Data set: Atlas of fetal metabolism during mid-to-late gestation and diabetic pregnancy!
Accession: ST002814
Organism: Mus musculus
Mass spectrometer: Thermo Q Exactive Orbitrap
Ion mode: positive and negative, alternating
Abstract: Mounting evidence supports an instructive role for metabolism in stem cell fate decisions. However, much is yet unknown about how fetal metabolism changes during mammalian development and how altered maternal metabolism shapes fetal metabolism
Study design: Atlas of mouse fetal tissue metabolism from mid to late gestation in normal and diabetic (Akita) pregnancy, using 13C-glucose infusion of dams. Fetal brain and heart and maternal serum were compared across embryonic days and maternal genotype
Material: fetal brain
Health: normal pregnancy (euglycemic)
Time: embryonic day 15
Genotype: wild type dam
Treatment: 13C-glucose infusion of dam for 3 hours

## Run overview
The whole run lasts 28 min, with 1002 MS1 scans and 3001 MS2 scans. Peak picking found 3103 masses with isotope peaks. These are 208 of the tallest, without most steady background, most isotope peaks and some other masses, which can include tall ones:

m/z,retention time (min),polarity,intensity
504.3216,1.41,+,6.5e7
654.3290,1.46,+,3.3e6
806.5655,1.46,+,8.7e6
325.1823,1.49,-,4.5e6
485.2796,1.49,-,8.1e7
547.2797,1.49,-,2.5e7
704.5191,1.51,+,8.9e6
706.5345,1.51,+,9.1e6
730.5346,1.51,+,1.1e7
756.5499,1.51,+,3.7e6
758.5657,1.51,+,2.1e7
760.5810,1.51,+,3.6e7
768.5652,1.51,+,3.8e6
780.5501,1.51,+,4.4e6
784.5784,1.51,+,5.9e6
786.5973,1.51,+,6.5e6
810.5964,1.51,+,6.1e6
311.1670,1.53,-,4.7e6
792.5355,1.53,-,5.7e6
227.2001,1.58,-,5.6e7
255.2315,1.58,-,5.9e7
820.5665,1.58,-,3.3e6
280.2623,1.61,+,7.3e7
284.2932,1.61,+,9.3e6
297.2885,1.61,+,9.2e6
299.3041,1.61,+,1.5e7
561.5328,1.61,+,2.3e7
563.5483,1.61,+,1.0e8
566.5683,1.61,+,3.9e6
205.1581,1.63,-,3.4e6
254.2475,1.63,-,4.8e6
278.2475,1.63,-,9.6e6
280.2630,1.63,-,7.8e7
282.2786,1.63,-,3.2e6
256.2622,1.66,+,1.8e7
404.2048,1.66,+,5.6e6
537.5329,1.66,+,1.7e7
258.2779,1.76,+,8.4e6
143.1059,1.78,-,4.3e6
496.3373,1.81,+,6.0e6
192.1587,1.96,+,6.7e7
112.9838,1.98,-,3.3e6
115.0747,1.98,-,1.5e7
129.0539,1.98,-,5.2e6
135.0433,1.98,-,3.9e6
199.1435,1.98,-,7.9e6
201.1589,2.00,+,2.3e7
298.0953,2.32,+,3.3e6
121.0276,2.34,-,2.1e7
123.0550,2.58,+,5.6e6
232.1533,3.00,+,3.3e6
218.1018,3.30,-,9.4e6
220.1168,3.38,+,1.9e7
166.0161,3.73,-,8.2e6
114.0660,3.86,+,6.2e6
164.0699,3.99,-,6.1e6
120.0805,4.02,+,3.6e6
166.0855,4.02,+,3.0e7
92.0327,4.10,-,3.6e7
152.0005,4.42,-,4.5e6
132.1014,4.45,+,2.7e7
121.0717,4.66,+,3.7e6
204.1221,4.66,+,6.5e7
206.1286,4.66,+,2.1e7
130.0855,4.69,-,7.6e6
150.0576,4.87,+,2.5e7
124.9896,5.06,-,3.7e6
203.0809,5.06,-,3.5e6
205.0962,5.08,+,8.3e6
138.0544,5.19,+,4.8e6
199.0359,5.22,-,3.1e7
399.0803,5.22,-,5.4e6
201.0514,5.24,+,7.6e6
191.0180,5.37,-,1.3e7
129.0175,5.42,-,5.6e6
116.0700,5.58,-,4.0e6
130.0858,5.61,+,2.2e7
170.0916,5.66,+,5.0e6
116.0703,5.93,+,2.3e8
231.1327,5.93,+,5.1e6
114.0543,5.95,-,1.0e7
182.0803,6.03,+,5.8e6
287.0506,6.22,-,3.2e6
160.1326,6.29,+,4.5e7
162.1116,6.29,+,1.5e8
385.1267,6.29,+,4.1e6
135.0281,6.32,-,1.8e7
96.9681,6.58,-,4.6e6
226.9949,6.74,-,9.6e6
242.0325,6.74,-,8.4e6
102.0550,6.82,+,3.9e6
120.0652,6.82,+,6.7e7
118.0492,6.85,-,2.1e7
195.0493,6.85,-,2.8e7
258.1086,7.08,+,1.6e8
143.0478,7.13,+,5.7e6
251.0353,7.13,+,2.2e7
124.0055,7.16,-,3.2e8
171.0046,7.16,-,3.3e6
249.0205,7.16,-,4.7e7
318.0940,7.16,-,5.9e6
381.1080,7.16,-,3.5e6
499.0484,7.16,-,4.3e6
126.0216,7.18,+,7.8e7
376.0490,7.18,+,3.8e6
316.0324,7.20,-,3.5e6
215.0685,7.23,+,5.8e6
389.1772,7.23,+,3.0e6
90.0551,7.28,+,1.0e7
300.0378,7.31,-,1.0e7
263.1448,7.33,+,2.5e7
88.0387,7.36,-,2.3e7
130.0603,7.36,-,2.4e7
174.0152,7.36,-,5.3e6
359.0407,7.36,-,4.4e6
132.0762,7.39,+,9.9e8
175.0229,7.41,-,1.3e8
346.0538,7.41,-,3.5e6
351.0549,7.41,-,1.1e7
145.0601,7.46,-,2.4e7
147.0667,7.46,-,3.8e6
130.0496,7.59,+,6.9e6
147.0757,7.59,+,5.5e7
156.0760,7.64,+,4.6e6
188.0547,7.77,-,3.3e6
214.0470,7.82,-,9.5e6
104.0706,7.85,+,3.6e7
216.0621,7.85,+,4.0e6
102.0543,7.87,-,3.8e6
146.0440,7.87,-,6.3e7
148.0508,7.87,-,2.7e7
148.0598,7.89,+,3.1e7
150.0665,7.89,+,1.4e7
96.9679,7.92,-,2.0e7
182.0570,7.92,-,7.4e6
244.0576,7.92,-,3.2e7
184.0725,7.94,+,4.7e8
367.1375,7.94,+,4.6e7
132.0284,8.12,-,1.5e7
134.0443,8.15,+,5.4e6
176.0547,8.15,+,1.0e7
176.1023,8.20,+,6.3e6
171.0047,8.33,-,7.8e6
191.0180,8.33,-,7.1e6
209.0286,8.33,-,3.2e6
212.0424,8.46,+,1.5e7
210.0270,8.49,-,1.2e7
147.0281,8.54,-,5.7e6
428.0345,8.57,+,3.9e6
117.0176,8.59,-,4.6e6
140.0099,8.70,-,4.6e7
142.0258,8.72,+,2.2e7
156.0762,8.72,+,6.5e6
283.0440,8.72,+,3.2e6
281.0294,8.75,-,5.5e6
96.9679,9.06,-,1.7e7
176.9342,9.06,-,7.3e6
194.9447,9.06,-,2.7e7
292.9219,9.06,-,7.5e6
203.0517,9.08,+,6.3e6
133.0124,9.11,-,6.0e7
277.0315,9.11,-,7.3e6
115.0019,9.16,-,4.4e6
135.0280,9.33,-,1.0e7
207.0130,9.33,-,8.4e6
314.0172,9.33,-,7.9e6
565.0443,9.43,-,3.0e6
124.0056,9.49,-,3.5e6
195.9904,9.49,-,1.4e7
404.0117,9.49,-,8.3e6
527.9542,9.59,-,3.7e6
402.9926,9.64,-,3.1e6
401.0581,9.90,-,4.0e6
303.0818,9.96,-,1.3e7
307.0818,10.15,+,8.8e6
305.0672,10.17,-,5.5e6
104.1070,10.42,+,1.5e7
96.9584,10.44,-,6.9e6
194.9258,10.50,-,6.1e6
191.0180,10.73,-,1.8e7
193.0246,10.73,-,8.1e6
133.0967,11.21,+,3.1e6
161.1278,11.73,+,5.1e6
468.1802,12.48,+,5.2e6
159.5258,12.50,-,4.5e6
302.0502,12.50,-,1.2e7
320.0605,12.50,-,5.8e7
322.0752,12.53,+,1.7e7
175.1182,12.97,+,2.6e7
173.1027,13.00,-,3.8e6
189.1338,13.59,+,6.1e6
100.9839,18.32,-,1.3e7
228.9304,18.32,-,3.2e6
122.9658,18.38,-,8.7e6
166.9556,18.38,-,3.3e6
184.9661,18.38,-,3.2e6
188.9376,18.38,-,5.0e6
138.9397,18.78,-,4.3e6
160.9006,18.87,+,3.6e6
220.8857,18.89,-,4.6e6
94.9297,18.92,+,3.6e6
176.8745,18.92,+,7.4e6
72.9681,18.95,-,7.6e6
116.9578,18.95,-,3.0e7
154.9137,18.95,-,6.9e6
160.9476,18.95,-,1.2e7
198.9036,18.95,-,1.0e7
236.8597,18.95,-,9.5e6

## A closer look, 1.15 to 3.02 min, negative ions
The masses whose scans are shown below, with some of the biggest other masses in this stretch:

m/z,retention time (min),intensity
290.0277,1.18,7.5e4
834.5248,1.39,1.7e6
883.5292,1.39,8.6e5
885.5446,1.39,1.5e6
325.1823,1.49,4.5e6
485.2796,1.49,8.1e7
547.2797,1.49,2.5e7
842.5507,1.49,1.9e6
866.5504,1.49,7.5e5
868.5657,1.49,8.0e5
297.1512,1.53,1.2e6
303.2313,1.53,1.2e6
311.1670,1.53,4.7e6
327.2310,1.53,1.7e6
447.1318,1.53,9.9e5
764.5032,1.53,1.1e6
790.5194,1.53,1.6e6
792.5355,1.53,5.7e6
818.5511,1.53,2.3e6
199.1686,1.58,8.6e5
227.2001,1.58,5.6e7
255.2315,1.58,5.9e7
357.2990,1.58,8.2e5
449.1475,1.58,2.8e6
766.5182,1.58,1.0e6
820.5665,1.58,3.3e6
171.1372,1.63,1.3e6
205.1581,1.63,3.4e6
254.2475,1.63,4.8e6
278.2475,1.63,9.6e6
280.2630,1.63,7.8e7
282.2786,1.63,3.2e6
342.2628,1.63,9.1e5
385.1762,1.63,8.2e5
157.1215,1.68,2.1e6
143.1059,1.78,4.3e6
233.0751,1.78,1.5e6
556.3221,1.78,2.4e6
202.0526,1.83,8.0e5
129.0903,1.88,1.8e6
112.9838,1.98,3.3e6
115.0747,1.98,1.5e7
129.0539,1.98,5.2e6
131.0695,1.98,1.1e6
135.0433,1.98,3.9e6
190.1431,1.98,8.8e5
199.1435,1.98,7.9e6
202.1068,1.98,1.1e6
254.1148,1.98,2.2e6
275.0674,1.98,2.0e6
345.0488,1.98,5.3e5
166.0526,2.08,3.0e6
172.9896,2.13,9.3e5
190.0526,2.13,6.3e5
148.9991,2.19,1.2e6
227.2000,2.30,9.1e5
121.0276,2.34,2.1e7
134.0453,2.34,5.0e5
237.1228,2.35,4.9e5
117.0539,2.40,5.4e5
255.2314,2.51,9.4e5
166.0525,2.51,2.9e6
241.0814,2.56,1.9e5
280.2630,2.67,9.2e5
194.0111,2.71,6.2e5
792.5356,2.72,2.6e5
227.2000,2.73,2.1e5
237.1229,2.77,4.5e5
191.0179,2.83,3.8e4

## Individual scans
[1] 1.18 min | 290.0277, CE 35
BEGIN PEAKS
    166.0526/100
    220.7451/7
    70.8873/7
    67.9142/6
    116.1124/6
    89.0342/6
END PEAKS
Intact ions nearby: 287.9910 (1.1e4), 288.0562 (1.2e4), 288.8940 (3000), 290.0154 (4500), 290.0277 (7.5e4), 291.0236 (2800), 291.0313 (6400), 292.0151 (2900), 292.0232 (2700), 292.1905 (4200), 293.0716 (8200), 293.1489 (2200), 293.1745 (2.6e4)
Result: Ranked ion formulas (unconfirmed): C13H13BrN3-, score 0.61. The first would be C13H14BrN3 as [M-H]-.

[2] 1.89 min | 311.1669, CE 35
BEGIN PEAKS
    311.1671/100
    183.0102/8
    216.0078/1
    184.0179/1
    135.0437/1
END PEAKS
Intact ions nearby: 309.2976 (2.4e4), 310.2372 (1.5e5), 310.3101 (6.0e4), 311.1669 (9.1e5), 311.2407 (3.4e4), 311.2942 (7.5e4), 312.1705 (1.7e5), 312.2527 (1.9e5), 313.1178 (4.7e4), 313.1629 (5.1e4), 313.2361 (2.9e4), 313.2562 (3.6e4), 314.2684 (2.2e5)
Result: The ion is C17H27O3S-. A better scan would help confirm this.

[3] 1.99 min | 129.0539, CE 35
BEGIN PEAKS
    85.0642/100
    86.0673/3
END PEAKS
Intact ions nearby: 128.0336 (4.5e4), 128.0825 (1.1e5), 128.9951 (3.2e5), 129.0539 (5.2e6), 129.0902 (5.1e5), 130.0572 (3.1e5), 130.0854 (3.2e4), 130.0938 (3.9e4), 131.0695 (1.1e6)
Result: C6H9O3-; most likely C6H10O3 as [M-H]-. No structure assigned.

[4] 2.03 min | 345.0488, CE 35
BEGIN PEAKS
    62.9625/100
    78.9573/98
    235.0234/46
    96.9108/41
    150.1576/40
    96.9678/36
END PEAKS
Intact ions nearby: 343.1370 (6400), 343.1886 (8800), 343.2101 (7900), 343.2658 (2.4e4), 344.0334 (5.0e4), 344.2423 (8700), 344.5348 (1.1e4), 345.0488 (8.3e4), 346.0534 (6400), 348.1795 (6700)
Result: Reads as inorganic or metal-containing ion. (p = 0.65)

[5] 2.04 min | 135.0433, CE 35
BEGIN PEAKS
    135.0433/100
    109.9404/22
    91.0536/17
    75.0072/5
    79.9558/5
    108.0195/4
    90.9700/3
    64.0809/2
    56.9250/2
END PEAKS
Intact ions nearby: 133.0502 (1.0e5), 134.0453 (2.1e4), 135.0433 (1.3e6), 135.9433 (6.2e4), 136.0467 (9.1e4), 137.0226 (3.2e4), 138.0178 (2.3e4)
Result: Neutral losses: CO2 to 91.0536. Low-mass fragments fit 108.0195 C4H2N3O-.

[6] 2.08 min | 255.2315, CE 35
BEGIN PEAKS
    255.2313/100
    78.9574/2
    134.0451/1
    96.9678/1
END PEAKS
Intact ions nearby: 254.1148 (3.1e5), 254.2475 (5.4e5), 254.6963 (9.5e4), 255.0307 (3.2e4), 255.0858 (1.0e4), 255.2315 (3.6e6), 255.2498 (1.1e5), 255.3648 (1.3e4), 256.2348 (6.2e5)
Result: The ion is C16H31O2-.

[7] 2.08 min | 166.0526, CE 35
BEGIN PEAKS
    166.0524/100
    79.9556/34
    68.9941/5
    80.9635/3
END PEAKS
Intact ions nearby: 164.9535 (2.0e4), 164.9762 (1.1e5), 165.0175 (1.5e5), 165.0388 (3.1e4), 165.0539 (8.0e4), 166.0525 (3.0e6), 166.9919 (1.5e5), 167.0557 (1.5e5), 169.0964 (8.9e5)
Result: Reads as inorganic or metal-containing ion. A better scan would help confirm this. (p = 0.78)

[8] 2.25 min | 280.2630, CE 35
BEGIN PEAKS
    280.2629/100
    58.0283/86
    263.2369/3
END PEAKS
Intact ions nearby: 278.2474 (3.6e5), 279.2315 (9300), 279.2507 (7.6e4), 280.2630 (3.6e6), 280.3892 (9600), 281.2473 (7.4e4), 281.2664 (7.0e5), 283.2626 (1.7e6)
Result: The ion is C18H34NO-.

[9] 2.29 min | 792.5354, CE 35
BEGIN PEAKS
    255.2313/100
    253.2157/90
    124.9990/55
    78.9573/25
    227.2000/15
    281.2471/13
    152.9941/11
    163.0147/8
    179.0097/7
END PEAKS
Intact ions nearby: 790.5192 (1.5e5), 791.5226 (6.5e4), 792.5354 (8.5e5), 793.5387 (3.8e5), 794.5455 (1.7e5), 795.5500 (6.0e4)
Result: Tentatively CCCCCCCCCCCCCCCC(=O)OCC(COP(=O)(O)OCCNC(=O)OCCOC)OC(=O)CCCCCCCCCCCCCCC or a related isomer (C41H80NO11P, [M-H]-). (p = 0.51).
Assigned peaks: 227.2000 C14H27O2-; 253.2157 C16H29O2-; 255.2313 C16H31O2-; 281.2471 C18H33O2-

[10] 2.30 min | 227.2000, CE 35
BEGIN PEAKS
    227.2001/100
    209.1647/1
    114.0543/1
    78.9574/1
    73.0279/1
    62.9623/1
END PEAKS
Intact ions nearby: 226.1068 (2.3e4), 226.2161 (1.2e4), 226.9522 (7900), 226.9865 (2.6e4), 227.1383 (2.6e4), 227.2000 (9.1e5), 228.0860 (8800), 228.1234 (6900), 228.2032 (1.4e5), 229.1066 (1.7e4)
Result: Best ion formula, uncertain: C14H27O2-. A better scan would help confirm this.

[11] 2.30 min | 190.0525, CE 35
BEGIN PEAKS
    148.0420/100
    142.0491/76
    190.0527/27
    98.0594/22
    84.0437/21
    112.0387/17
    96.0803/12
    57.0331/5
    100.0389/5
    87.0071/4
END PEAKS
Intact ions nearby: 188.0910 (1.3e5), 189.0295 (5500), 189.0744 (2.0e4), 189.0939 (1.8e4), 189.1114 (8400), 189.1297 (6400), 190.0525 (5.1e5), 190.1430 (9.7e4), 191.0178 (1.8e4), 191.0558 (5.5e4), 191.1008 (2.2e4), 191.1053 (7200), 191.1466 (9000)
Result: Best ion formula, uncertain: C7H12NO3S-. Another ion of the same compound would help confirm this. Some main peaks are unassigned, so the spectrum may be mixed.

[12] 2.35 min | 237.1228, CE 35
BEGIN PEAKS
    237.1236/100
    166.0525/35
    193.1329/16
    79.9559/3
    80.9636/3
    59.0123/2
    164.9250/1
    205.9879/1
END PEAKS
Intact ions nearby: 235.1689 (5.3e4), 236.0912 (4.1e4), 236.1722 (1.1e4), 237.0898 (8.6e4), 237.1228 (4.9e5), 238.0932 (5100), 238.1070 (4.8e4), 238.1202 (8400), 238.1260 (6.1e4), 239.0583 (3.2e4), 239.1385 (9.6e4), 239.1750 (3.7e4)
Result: Best ion formula, uncertain: C12H17N2O3-. A better scan would help confirm this.

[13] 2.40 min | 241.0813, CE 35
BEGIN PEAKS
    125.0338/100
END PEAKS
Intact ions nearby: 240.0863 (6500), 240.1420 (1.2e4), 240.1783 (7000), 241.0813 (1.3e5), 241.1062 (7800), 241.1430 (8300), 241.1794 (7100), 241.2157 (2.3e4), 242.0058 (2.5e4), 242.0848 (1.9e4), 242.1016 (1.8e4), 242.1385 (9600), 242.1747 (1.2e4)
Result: [M-H]- of C10H14N2O5, probably Thymidine, Cc1cn(C2CC(O)C(CO)O2)c(=O)[nH]c1=O.

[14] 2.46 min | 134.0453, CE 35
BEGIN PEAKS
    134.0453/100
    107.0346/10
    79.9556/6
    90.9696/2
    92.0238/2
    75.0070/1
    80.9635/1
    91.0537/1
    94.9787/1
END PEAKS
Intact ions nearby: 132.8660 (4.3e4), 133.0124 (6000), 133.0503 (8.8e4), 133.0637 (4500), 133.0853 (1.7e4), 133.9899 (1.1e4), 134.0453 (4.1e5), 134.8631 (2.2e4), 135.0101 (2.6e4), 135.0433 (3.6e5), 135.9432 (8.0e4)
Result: The ion is C4H8NO4-. A better scan would help confirm this.

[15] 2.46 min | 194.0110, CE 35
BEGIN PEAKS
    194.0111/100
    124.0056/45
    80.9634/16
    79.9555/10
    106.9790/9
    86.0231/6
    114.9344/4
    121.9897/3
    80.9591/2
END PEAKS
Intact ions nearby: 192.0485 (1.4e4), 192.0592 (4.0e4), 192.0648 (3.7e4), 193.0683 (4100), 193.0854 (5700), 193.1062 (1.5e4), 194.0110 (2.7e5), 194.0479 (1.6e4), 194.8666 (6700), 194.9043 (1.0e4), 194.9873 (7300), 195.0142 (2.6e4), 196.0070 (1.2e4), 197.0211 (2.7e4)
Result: C5H8NO5S-; most likely C5H9NO5S as [M-H]-. No structure assigned.

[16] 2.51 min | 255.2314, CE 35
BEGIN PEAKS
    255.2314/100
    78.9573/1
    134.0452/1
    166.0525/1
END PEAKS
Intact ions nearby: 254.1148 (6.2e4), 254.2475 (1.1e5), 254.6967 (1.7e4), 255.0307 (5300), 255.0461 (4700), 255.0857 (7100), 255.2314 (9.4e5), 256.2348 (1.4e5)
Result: The ion is C16H31O2-.

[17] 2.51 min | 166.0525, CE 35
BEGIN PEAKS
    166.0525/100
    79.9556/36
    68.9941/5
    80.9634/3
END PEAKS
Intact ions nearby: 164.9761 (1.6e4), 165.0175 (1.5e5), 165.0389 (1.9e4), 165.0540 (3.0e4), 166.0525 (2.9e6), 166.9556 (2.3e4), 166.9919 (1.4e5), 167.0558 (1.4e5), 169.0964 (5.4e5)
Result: Reads as inorganic or metal-containing ion. A better scan would help confirm this. (p = 0.78)

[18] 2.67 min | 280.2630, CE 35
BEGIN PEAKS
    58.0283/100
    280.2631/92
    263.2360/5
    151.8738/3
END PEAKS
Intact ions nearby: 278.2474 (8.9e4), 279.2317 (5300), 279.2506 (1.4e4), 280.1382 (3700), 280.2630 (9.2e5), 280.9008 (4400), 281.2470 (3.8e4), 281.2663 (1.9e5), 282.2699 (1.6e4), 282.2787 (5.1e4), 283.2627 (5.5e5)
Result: The ion is C18H34NO-. Some main peaks are unassigned, so the spectrum may be mixed.

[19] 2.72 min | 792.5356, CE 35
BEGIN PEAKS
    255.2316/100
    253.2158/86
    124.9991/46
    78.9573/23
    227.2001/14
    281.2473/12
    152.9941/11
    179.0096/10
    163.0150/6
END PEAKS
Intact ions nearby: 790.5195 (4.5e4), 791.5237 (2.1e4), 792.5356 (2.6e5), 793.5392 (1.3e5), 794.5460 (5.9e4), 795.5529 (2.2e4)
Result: Tentatively CCCCCCCCCCCCCCCC(=O)OCC(COP(=O)(O)OCCNC(=O)OCCOC)OC(=O)CCCCCCCCCCCCCCC or a related isomer (C41H80NO11P, [M-H]-). (p = 0.51).
Assigned peaks: 227.2001 C14H27O2-; 253.2158 C16H29O2-; 255.2316 C16H31O2-; 281.2473 C18H33O2-

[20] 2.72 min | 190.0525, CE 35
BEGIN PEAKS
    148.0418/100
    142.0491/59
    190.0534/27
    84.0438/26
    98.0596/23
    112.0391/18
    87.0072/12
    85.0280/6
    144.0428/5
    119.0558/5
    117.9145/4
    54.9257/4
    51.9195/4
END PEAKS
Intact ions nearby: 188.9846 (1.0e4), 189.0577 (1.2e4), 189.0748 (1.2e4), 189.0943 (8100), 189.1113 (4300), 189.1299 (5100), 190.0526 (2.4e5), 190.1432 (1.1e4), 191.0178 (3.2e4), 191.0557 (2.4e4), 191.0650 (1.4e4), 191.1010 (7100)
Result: Best ion formula, uncertain: C7H12NO3S-. Another ion of the same compound would help confirm this. Some main peaks are unassigned, so the spectrum may be mixed.

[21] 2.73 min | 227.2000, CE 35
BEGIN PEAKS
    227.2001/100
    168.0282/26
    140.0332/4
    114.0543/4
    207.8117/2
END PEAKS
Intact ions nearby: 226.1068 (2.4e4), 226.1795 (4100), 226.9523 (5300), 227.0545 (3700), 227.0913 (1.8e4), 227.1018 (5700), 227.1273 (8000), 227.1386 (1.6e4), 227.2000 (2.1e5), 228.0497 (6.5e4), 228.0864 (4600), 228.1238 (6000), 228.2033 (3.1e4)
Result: Best ion formula, uncertain: C14H27O2-.

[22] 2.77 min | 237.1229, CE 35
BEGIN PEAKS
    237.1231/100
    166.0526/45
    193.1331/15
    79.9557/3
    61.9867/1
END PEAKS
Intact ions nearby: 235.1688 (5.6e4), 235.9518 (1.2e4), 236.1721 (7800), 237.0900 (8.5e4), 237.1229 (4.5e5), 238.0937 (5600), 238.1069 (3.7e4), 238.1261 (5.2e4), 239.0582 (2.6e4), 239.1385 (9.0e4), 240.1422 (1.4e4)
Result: Best ion formula, uncertain: C12H17N2O3-. A better scan would help confirm this.

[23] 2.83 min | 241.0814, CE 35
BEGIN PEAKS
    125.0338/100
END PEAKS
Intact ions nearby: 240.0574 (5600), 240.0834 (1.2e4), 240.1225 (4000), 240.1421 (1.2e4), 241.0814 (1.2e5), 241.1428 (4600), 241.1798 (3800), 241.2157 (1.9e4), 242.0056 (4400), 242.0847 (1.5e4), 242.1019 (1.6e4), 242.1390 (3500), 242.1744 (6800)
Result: C10H13N2O5-; most likely C10H14N2O5 as [M-H]-. No structure assigned.

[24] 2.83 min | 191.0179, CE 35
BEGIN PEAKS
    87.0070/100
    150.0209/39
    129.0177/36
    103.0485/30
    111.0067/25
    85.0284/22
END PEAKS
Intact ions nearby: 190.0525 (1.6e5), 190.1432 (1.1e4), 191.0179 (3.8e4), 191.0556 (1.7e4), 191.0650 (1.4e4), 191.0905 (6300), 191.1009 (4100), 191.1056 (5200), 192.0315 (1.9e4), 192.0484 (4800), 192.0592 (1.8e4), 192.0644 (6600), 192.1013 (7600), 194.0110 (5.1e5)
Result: C6H7O7-; most likely C6H8O7 as [M-H]-. No structure assigned. Some main peaks are unassigned, so the spectrum may be mixed. The spectrum may be mixed.

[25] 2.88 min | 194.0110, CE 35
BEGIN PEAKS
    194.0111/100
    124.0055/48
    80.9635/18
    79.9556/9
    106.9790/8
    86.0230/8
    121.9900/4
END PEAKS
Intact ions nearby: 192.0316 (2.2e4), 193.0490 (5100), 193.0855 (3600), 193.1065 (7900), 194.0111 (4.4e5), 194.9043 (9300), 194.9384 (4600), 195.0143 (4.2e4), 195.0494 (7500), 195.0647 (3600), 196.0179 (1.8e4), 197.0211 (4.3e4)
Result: C5H8NO5S-; most likely C5H9NO5S as [M-H]-. No structure assigned.

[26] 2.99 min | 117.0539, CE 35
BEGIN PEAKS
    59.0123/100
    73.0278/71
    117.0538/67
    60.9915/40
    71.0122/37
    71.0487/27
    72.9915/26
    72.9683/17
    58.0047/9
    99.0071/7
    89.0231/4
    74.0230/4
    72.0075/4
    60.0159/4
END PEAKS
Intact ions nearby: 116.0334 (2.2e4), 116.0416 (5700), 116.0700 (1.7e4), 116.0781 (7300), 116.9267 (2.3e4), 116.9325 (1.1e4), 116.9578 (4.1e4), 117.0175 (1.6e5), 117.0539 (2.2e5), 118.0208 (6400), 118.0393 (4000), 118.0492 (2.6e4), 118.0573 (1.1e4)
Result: Neutral losses: C2H6O to 71.0122, C4H8 to 60.9915. The spectrum may be mixed.

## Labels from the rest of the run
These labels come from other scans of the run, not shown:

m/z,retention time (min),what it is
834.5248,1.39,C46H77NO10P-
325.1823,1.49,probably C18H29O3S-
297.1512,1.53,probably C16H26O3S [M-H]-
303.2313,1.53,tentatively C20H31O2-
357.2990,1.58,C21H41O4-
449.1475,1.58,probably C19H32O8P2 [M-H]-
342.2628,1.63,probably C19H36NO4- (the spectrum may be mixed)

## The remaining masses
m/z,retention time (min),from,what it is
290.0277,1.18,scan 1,unknown
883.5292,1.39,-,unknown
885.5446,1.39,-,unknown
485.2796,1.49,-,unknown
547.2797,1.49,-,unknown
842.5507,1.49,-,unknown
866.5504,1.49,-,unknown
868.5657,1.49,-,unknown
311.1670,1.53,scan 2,probably C17H27O3S-
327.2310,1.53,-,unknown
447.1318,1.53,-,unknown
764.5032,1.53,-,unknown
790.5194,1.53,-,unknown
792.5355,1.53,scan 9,"tentatively CCCCCCCCCCCCCCCC(=O)OCC(COP(=O)(O)OCCNC(=O)OCCOC)OC(=O)CCCCCCCCCCCCCCC or an isomer, C41H80NO11P [M-H]-"
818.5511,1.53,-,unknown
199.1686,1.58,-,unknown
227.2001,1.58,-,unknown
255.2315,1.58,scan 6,probably C16H31O2-
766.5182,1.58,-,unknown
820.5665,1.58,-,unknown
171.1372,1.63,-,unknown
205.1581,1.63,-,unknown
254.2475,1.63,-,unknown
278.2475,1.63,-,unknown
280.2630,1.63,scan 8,probably C18H34NO-
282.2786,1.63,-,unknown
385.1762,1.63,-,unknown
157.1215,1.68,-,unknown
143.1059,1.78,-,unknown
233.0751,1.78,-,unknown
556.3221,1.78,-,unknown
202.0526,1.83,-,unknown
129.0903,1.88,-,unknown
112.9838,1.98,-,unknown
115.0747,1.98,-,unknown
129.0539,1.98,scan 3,probably C6H10O3 [M-H]-
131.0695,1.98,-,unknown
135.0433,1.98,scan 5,unknown
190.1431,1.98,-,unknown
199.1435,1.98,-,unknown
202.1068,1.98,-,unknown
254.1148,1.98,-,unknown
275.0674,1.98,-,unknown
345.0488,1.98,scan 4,probably an inorganic or metal-containing ion
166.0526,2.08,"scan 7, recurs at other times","probably an inorganic or metal-containing ion (perhaps background, or a peak's tail)"
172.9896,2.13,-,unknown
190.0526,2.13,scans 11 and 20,tentatively C7H12NO3S- (the spectrum may be mixed)
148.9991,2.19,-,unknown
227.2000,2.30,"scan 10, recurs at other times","tentatively C14H27O2- (perhaps background, or a peak's tail)"
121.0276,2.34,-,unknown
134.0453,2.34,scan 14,probably C4H8NO4-
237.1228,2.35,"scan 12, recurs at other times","tentatively C12H17N2O3- (perhaps background, or a peak's tail)"
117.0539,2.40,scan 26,unknown
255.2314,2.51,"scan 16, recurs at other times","probably C16H31O2- (perhaps background, or a peak's tail)"
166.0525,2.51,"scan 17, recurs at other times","probably an inorganic or metal-containing ion (perhaps background, or a peak's tail)"
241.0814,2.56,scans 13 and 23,"likely Thymidine, C10H14N2O5 [M-H]-"
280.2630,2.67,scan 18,probably C18H34NO- (the spectrum may be mixed)
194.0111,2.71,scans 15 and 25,probably C5H9NO5S [M-H]-
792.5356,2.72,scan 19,"tentatively CCCCCCCCCCCCCCCC(=O)OCC(COP(=O)(O)OCCNC(=O)OCCOC)OC(=O)CCCCCCCCCCCCCCC or an isomer, C41H80NO11P [M-H]-"
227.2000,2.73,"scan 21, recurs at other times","tentatively C14H27O2- (perhaps background, or a peak's tail)"
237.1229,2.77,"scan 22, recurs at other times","tentatively C12H17N2O3- (perhaps background, or a peak's tail)"
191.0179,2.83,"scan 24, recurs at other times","probably C6H8O7 [M-H]- (the spectrum may be mixed) (perhaps background, or a peak's tail)"